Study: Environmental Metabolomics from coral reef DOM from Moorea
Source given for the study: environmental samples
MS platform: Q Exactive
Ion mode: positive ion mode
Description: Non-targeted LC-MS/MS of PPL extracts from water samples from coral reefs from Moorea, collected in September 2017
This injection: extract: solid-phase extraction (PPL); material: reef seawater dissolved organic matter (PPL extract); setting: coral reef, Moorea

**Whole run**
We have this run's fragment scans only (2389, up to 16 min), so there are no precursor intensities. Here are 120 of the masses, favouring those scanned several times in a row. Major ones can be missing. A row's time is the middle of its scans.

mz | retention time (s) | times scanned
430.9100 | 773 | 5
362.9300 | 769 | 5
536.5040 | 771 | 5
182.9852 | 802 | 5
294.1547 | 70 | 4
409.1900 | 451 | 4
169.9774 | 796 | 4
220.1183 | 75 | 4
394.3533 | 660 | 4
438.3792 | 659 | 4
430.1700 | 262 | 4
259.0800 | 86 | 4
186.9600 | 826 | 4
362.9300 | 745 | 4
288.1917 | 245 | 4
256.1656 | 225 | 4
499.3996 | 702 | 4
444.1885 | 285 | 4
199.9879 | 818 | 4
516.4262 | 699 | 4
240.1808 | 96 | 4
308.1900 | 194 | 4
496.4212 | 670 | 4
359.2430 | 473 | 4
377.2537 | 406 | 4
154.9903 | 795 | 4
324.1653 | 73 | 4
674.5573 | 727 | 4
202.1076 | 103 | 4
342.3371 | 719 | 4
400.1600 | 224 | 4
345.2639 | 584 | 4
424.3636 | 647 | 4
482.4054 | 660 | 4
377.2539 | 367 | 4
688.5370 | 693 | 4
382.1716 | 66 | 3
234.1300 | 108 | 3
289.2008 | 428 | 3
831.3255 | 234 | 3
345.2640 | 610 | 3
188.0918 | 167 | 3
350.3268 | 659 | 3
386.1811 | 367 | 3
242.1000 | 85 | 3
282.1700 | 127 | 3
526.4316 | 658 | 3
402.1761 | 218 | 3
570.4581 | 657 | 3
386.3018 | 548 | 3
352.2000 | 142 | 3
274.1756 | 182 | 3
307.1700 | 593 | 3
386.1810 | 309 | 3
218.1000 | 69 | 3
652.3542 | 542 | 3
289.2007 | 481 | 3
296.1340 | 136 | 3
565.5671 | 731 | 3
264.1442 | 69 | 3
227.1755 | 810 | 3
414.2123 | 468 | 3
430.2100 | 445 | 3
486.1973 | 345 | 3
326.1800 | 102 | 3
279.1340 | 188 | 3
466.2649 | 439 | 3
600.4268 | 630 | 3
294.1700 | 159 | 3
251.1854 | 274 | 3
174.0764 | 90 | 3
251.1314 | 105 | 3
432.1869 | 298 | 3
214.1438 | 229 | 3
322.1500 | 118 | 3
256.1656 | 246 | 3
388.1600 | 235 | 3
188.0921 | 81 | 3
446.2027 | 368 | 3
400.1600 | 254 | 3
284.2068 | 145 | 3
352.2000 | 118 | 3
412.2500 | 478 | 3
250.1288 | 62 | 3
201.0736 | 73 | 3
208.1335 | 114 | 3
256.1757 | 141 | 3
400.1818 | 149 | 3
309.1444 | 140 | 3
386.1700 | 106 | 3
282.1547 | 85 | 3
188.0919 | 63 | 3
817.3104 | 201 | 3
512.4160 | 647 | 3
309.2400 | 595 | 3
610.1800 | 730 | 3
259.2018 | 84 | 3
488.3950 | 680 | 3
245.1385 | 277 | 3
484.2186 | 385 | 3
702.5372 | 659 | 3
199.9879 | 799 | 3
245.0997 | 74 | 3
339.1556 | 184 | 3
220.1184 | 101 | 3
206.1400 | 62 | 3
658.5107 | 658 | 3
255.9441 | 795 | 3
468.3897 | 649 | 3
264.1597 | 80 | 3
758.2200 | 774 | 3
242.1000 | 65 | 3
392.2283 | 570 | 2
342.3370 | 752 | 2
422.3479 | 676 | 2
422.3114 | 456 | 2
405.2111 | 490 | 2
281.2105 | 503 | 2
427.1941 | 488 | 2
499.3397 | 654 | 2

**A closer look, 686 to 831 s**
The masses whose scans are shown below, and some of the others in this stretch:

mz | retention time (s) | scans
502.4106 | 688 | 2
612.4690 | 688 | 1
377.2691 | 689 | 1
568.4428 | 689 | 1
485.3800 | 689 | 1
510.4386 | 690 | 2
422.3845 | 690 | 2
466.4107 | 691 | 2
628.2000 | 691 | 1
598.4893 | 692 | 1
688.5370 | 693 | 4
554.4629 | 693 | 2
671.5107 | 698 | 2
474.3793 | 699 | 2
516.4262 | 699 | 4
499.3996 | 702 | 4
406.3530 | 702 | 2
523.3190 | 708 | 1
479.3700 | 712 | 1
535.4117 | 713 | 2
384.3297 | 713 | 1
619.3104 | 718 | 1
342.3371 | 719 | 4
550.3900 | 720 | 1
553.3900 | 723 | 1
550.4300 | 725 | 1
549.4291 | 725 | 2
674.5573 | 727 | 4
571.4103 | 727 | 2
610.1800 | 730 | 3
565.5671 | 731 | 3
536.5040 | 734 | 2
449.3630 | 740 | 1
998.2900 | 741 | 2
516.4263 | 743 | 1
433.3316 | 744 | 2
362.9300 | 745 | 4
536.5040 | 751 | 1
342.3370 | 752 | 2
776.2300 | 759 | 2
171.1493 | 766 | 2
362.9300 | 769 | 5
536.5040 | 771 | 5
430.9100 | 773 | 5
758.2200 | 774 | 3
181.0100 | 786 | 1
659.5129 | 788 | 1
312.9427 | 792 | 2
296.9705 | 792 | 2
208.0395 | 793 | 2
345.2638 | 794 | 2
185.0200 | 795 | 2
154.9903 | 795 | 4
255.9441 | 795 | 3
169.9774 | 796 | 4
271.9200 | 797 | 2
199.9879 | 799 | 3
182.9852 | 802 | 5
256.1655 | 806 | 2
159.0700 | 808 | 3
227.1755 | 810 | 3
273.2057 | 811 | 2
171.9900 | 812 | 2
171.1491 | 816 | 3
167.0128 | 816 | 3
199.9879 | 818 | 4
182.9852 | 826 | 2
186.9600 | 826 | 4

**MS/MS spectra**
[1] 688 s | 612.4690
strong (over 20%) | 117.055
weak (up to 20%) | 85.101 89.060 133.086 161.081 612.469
C31H66NO10+; most likely C31H62O10 as [M+NH4]+. No structure assigned. Likely class: Carboxylic acids and derivatives.
Peak formulas, by exact mass:
- 85.101 C6H13+
- 89.060 C4H9O2+
- 117.055 C5H9O3+
- 133.086 C6H13O3+
- 161.081 C7H13O4+
- 612.469 precursor
Structure candidates for C31H62O10 [M+NH4]+, most likely first:
- CCCCCCCCCCCCCCOCCOCCOCCOCCOCCOCCOCCOCC(=O)OC (in silico): 20%
- something else: 80%

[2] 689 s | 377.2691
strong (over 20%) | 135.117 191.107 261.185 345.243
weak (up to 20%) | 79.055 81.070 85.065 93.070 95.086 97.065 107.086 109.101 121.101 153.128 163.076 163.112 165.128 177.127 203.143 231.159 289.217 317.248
Ion formula C23H37O4+; adduct and structure open.
Peak formulas, by exact mass:
- 81.070 C6H9+
- 85.065 C5H9O+
- 93.070 C7H9+
- 95.086 C7H11+
- 97.065 C6H9O+
- 107.086 C8H11+
- 109.101 C8H13+
- 121.101 C9H13+
- 135.117 C10H15+
- 153.128 C10H17O+
- 163.076 C10H11O2+
- 163.112 C11H15O+
- 177.127 C12H17O+
- 191.107 C12H15O2+
- 203.143 C14H19O+
- 231.159 C12H23O4+
- 261.185 C17H25O2+
- 289.217 C19H29O2+ (C4H8O2 lost)
- 317.248 C21H33O2+ (C2H4O2 lost)
- 345.243 C22H33O3+ (CH4O lost)

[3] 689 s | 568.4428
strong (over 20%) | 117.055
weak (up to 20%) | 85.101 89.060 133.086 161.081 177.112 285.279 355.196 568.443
C29H62NO9+; most likely C29H58O9 as [M+NH4]+. No structure assigned. Likely class: Carboxylic acids and derivatives.
Peak formulas, by exact mass:
- 85.101 C6H13+
- 89.060 C4H9O2+
- 117.055 C5H9O3+
- 133.086 C6H13O3+
- 161.081 C7H13O4+
- 568.443 precursor
Structure candidates for C29H58O9 [M+NH4]+, most likely first:
- CCCCCCCCCCCCCCOCCOCCOCCOCCOCCOCCOCC(=O)OC (in silico): 21%
- something else: 79%

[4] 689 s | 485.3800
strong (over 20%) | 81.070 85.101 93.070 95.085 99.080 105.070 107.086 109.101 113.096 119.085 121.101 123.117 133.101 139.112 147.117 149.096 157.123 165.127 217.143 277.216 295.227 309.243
Fragments with one fitting formula: 165.127 C11H17O+, 157.123 C9H17O2+, 149.096 C10H13O+, 147.117 C11H15+, 139.112 C9H15O+, 133.101 C10H13+, 123.117 C9H15+, 121.101 C9H13+, 119.085 C9H11+, 113.096 C7H13O+, 109.101 C8H13+, 107.086 C8H11+, 105.070 C8H9+, 99.080 C6H11O+, 95.085 C7H11+, 93.070 C7H9+, 85.101 C6H13+, 81.070 C6H9+.

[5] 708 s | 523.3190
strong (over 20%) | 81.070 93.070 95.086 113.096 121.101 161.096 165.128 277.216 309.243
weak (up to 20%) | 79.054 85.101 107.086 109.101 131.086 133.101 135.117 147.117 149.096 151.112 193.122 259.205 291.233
Formula candidates: C29H48O6P+, score 0.66. The first would be C29H47O6P as [M+H]+. Assuming C29H48O6P+: peaks explained: 309.243 C19H33O3+, 291.233 C19H31O2+, 277.216 C18H29O2+, 193.122 C12H17O2+, 165.128 C11H17O+, 161.096 C11H13O+, 151.112 C10H15O+, 149.096 C10H13O+, 147.117 C11H15+, 135.117 C10H15+, 133.101 C10H13+, 131.086 C10H11+, 121.101 C9H13+, 113.096 C7H13O+, 109.101 C8H13+, 107.086 C8H11+, 95.086 C7H11+, 93.070 C7H9+, 85.101 C6H13+, 81.070 C6H9+, 79.054 C6H7+.

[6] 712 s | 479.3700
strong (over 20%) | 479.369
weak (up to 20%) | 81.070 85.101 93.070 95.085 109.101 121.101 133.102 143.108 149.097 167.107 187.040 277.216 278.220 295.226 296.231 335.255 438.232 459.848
C27H52NaO5+; most likely C27H52O5 as [M+Na]+. No structure assigned. This ion alone may not settle the call.
Peak formulas, by exact mass:
- 81.070 C6H9+
- 85.101 C6H13+
- 93.070 C7H9+
- 95.085 C7H11+
- 109.101 C8H13+
- 121.101 C9H13+
- 133.102 C10H13+
- 143.108 C8H15O2+
- 149.097 C10H13O+
- 167.107 C10H15O2+
- 295.226 C18H31O3+
- 335.255 C19H36NaO3+
- 479.369 precursor

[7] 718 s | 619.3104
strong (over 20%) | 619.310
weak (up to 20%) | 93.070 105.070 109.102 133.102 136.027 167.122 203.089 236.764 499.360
Fragments with one fitting formula: 133.102 C10H13+, 105.070 C8H9+, 93.070 C7H9+.

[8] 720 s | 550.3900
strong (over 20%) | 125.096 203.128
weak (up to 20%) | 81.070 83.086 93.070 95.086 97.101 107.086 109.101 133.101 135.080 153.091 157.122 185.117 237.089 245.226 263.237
Formula candidates: C35H52NO4+, score 0.83. Assuming C35H52NO4+: fragment formulas: 263.237 C18H31O+, 245.226 C18H29+, 203.128 C10H19O4+, 185.117 C10H17O3+, 157.122 C9H17O2+, 153.091 C9H13O2+, 135.080 C9H11O+, 125.096 C8H13O+, 107.086 C8H11+, 97.101 C7H13+, 95.086 C7H11+, 83.086 C6H11+, 81.070 C6H9+.

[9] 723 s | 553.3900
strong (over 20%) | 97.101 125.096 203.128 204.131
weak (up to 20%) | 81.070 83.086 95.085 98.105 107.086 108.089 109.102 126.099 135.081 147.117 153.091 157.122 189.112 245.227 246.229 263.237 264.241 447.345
Fragments with one fitting formula: 157.122 C9H17O2+, 153.091 C9H13O2+, 135.081 C9H11O+, 125.096 C8H13O+, 107.086 C8H11+, 97.101 C7H13+, 95.085 C7H11+, 83.086 C6H11+, 81.070 C6H9+.

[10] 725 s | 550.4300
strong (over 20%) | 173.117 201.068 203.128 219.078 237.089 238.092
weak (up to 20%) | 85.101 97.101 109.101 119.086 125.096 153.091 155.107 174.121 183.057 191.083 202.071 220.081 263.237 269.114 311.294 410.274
Fragments with one fitting formula: 173.117 C9H17O3+, 155.107 C9H15O2+, 125.096 C8H13O+, 119.086 C9H11+, 109.101 C8H13+, 97.101 C7H13+, 85.101 C6H13+.

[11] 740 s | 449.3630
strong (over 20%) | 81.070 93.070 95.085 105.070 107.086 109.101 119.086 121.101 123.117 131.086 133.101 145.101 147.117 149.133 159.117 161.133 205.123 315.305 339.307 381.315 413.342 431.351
Ion formula C28H49O4+; adduct and structure open.
Peak formulas, by exact mass:
- 81.070 C6H9+
- 93.070 C7H9+
- 95.085 C7H11+
- 105.070 C8H9+
- 107.086 C8H11+
- 109.101 C8H13+
- 119.086 C9H11+
- 121.101 C9H13+
- 123.117 C9H15+
- 131.086 C10H11+
- 133.101 C10H13+
- 145.101 C11H13+
- 147.117 C11H15+
- 149.133 C11H17+
- 159.117 C12H15+
- 161.133 C12H17+
- 205.123 C13H17O2+
- 315.305 C23H39+
- 381.315 C27H41O+
- 413.342 C28H45O2+ (2 H2O lost)
- 431.351 C28H47O3+ (H2O lost)

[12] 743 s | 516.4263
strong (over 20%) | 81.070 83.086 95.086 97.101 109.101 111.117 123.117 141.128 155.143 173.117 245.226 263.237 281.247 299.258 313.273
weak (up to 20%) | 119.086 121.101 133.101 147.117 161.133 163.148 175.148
C29H58NO6+; most likely C29H54O6 as [M+NH4]+. No structure assigned.
Peak formulas, by exact mass:
- 81.070 C6H9+
- 83.086 C6H11+
- 95.086 C7H11+
- 97.101 C7H13+
- 109.101 C8H13+
- 111.117 C8H15+
- 119.086 C9H11+
- 121.101 C9H13+
- 123.117 C9H15+
- 133.101 C10H13+
- 141.128 C9H17O+
- 147.117 C11H15+
- 155.143 C10H19O+
- 161.133 C12H17+
- 163.148 C12H19+
- 173.117 C9H17O3+
- 175.148 C13H19+
- 245.226 C18H29+
- 263.237 C18H31O+
- 281.247 C18H33O2+
- 299.258 C18H35O3+
- 313.273 C19H37O3+

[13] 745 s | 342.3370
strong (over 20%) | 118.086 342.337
Ion formula C21H44NO2+; adduct and structure open.
Peak formulas, by exact mass:
- 118.086 C5H12NO2+
- 342.337 precursor
Structure candidates for C21H44NO2 [M]+, most likely first:
- (2-hexadecoxy-2-oxoethyl)-trimethylazanium, CCCCCCCCCCCCCCCCOC(=O)C[N+](C)(C)C: 31%
- something else: 69%

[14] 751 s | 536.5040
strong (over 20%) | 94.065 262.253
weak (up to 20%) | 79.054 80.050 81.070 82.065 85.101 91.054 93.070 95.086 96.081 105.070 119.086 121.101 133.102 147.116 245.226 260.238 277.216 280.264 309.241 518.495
C34H66NO3+; most likely C34H65NO3 as [M+H]+. No structure assigned.
Peak formulas, by exact mass:
- 79.054 C6H7+
- 80.050 C5H6N+
- 81.070 C6H9+
- 85.101 C6H13+
- 91.054 C7H7+
- 93.070 C7H9+
- 94.065 C6H8N+
- 95.086 C7H11+
- 96.081 C6H10N+
- 105.070 C8H9+
- 119.086 C9H11+
- 121.101 C9H13+
- 133.102 C10H13+
- 262.253 C18H32N+
- 277.216 C18H29O2+
- 280.264 C18H34NO+

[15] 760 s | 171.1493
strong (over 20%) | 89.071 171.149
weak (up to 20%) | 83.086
C9H19N2O+; most likely C9H18N2O as [M+H]+. No structure assigned.
Peak formulas, by exact mass:
- 83.086 C6H11+ (C3H8N2O lost)
- 89.071 C3H9N2O+ (C6H10 lost)
- 171.149 precursor
Structure candidates for C9H18N2O [M+H]+, most likely first:
- 2-amino-N-cyclohexylpropanamide, CC(N)C(=O)NC1CCCCC1: 8%
- 2-(methylamino)-N-(1-methylcyclopentyl)acetamide, CNCC(=O)NC1(C)CCCC1: 4%
- 1-Cyclohexyl-3-ethylurea, CCNC(=O)NC1CCCCC1: 4%
- something else: 84%

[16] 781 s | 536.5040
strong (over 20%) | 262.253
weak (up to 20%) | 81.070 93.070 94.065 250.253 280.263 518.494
C34H66NO3+; most likely C34H65NO3 as [M+H]+. No structure assigned.
Peak formulas, by exact mass:
- 94.065 C6H8N+
- 250.253 C17H32N+
- 262.253 C18H32N+
- 280.263 C18H34NO+
- 518.494 C34H64NO2+ (H2O lost)

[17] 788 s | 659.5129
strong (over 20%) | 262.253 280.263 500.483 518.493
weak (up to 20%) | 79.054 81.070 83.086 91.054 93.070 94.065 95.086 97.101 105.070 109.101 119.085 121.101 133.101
C36H72N2O6P+; most likely C36H71N2O6P as [M+H]+. No structure assigned.
Peak formulas, by exact mass:
- 79.054 C6H7+
- 81.070 C6H9+
- 83.086 C6H11+
- 91.054 C7H7+
- 93.070 C7H9+
- 94.065 C6H8N+
- 95.086 C7H11+
- 97.101 C7H13+
- 105.070 C8H9+
- 109.101 C8H13+
- 119.085 C9H11+
- 133.101 C10H13+
- 262.253 C18H32N+
- 280.263 C18H34NO+
- 500.483 C34H62NO+
- 518.493 C34H64NO2+

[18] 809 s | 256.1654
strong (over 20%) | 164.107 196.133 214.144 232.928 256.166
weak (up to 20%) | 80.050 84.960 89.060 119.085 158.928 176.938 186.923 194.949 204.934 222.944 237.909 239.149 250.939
Fragments with one fitting formula: 164.107 C10H14NO+, 89.060 C4H9O2+, 80.050 C5H6N+.

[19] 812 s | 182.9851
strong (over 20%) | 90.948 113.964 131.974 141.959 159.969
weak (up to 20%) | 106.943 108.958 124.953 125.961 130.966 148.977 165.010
Reads as inorganic or metal-containing ion.

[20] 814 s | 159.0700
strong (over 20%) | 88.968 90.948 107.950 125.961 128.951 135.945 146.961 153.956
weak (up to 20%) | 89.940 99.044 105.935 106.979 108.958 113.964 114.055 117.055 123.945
Reads as inorganic or metal-containing ion.

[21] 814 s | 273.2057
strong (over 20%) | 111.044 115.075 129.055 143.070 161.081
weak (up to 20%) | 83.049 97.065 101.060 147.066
C15H29O4+; most likely C15H28O4 as [M+H]+. No structure assigned. Likely class: Fatty Acyls.
Peak formulas, by exact mass:
- 83.049 C5H7O+
- 97.065 C6H9O+
- 101.060 C5H9O2+
- 111.044 C6H7O2+
- 115.075 C6H11O2+
- 129.055 C6H9O3+
- 143.070 C7H11O3+
- 147.066 C6H11O4+
- 161.081 C7H13O4+

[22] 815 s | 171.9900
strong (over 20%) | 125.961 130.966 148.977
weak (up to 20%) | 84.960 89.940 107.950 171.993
Reads as inorganic or metal-containing ion.

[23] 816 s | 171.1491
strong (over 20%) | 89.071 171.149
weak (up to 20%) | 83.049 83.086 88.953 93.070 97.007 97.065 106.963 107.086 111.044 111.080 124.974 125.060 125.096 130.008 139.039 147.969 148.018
C9H19N2O+; most likely C9H18N2O as [M+H]+. No structure assigned.
Peak formulas, by exact mass:
- 83.086 C6H11+ (C3H8N2O lost)
- 89.071 C3H9N2O+ (C6H10 lost)
- 93.070 C7H9+
- 97.065 C6H9O+ (C3H10N2 lost)
- 107.086 C8H11+
- 111.080 C7H11O+ (C2H8N2 lost)
- 125.096 C8H13O+ (CH6N2 lost)
- 171.149 precursor

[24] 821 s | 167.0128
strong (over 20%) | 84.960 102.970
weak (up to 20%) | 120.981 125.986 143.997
Reads as inorganic or metal-containing ion.

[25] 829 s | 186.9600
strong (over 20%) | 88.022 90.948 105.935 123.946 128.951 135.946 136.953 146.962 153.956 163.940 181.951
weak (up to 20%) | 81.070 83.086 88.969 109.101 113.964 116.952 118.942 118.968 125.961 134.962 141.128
Reads as inorganic or metal-containing ion.

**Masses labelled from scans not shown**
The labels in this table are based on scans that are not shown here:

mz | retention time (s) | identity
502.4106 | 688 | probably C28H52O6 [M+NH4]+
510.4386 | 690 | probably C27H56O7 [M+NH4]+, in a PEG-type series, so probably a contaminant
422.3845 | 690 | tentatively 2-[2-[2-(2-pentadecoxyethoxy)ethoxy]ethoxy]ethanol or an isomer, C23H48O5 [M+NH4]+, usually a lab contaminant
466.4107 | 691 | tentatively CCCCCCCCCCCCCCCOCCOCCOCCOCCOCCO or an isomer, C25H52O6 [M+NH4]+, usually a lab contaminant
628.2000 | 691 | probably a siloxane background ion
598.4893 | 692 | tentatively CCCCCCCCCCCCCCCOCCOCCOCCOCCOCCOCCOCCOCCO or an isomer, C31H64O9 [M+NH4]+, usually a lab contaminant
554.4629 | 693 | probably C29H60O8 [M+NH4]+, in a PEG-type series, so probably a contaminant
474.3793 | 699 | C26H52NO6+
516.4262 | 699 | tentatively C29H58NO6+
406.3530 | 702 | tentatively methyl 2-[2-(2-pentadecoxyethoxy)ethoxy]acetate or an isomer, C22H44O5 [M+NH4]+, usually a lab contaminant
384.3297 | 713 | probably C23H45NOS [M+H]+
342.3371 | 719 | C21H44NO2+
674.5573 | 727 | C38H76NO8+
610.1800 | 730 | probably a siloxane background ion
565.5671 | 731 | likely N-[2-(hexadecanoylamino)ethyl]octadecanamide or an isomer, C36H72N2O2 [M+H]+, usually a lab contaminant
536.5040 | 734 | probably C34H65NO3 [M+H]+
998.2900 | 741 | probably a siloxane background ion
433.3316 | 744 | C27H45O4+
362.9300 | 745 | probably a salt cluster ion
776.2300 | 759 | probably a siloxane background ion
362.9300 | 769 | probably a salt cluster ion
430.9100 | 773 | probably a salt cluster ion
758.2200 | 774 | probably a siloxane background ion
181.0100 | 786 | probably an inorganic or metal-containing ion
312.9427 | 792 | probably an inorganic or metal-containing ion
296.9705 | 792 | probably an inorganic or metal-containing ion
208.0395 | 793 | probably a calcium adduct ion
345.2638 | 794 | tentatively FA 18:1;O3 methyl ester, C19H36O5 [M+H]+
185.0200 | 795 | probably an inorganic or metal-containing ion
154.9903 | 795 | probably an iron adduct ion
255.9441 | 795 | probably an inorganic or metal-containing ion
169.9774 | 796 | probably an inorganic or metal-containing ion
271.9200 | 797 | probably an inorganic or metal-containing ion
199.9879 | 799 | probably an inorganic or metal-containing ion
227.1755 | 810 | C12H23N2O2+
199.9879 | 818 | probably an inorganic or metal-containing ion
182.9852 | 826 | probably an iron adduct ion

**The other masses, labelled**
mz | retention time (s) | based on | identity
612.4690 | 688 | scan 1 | probably C31H62O10 [M+NH4]+
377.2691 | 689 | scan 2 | C23H37O4+
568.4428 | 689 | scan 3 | probably C29H58O9 [M+NH4]+
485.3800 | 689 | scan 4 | unlabelled
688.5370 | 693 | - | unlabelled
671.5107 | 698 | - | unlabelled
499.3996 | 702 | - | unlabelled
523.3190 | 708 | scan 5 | unlabelled
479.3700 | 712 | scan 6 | probably C27H52O5 [M+Na]+
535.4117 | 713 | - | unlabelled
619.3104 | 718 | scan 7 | unlabelled
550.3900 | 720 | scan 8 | unlabelled
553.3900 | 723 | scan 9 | unlabelled
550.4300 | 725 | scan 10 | unlabelled
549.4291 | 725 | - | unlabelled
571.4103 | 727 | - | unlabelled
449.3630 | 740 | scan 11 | C28H49O4+
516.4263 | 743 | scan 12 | probably C29H54O6 [M+NH4]+
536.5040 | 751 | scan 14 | probably C34H65NO3 [M+H]+
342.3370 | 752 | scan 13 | C21H44NO2+
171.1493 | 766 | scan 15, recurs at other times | probably C9H18N2O [M+H]+ (perhaps background, or a peak's tail)
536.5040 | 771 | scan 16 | probably C34H65NO3 [M+H]+
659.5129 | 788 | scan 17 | probably C36H71N2O6P [M+H]+
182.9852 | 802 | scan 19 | probably an inorganic or metal-containing ion
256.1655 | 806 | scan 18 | unlabelled
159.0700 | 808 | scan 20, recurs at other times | probably an inorganic or metal-containing ion (perhaps background, or a peak's tail)
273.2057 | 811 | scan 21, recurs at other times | probably C15H28O4 [M+H]+ (perhaps background, or a peak's tail)
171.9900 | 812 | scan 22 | probably an inorganic or metal-containing ion
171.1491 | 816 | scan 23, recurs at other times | probably C9H18N2O [M+H]+ (perhaps background, or a peak's tail)
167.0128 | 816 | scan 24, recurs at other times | probably an inorganic or metal-containing ion (perhaps background, or a peak's tail)
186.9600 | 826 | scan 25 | probably an inorganic or metal-containing ion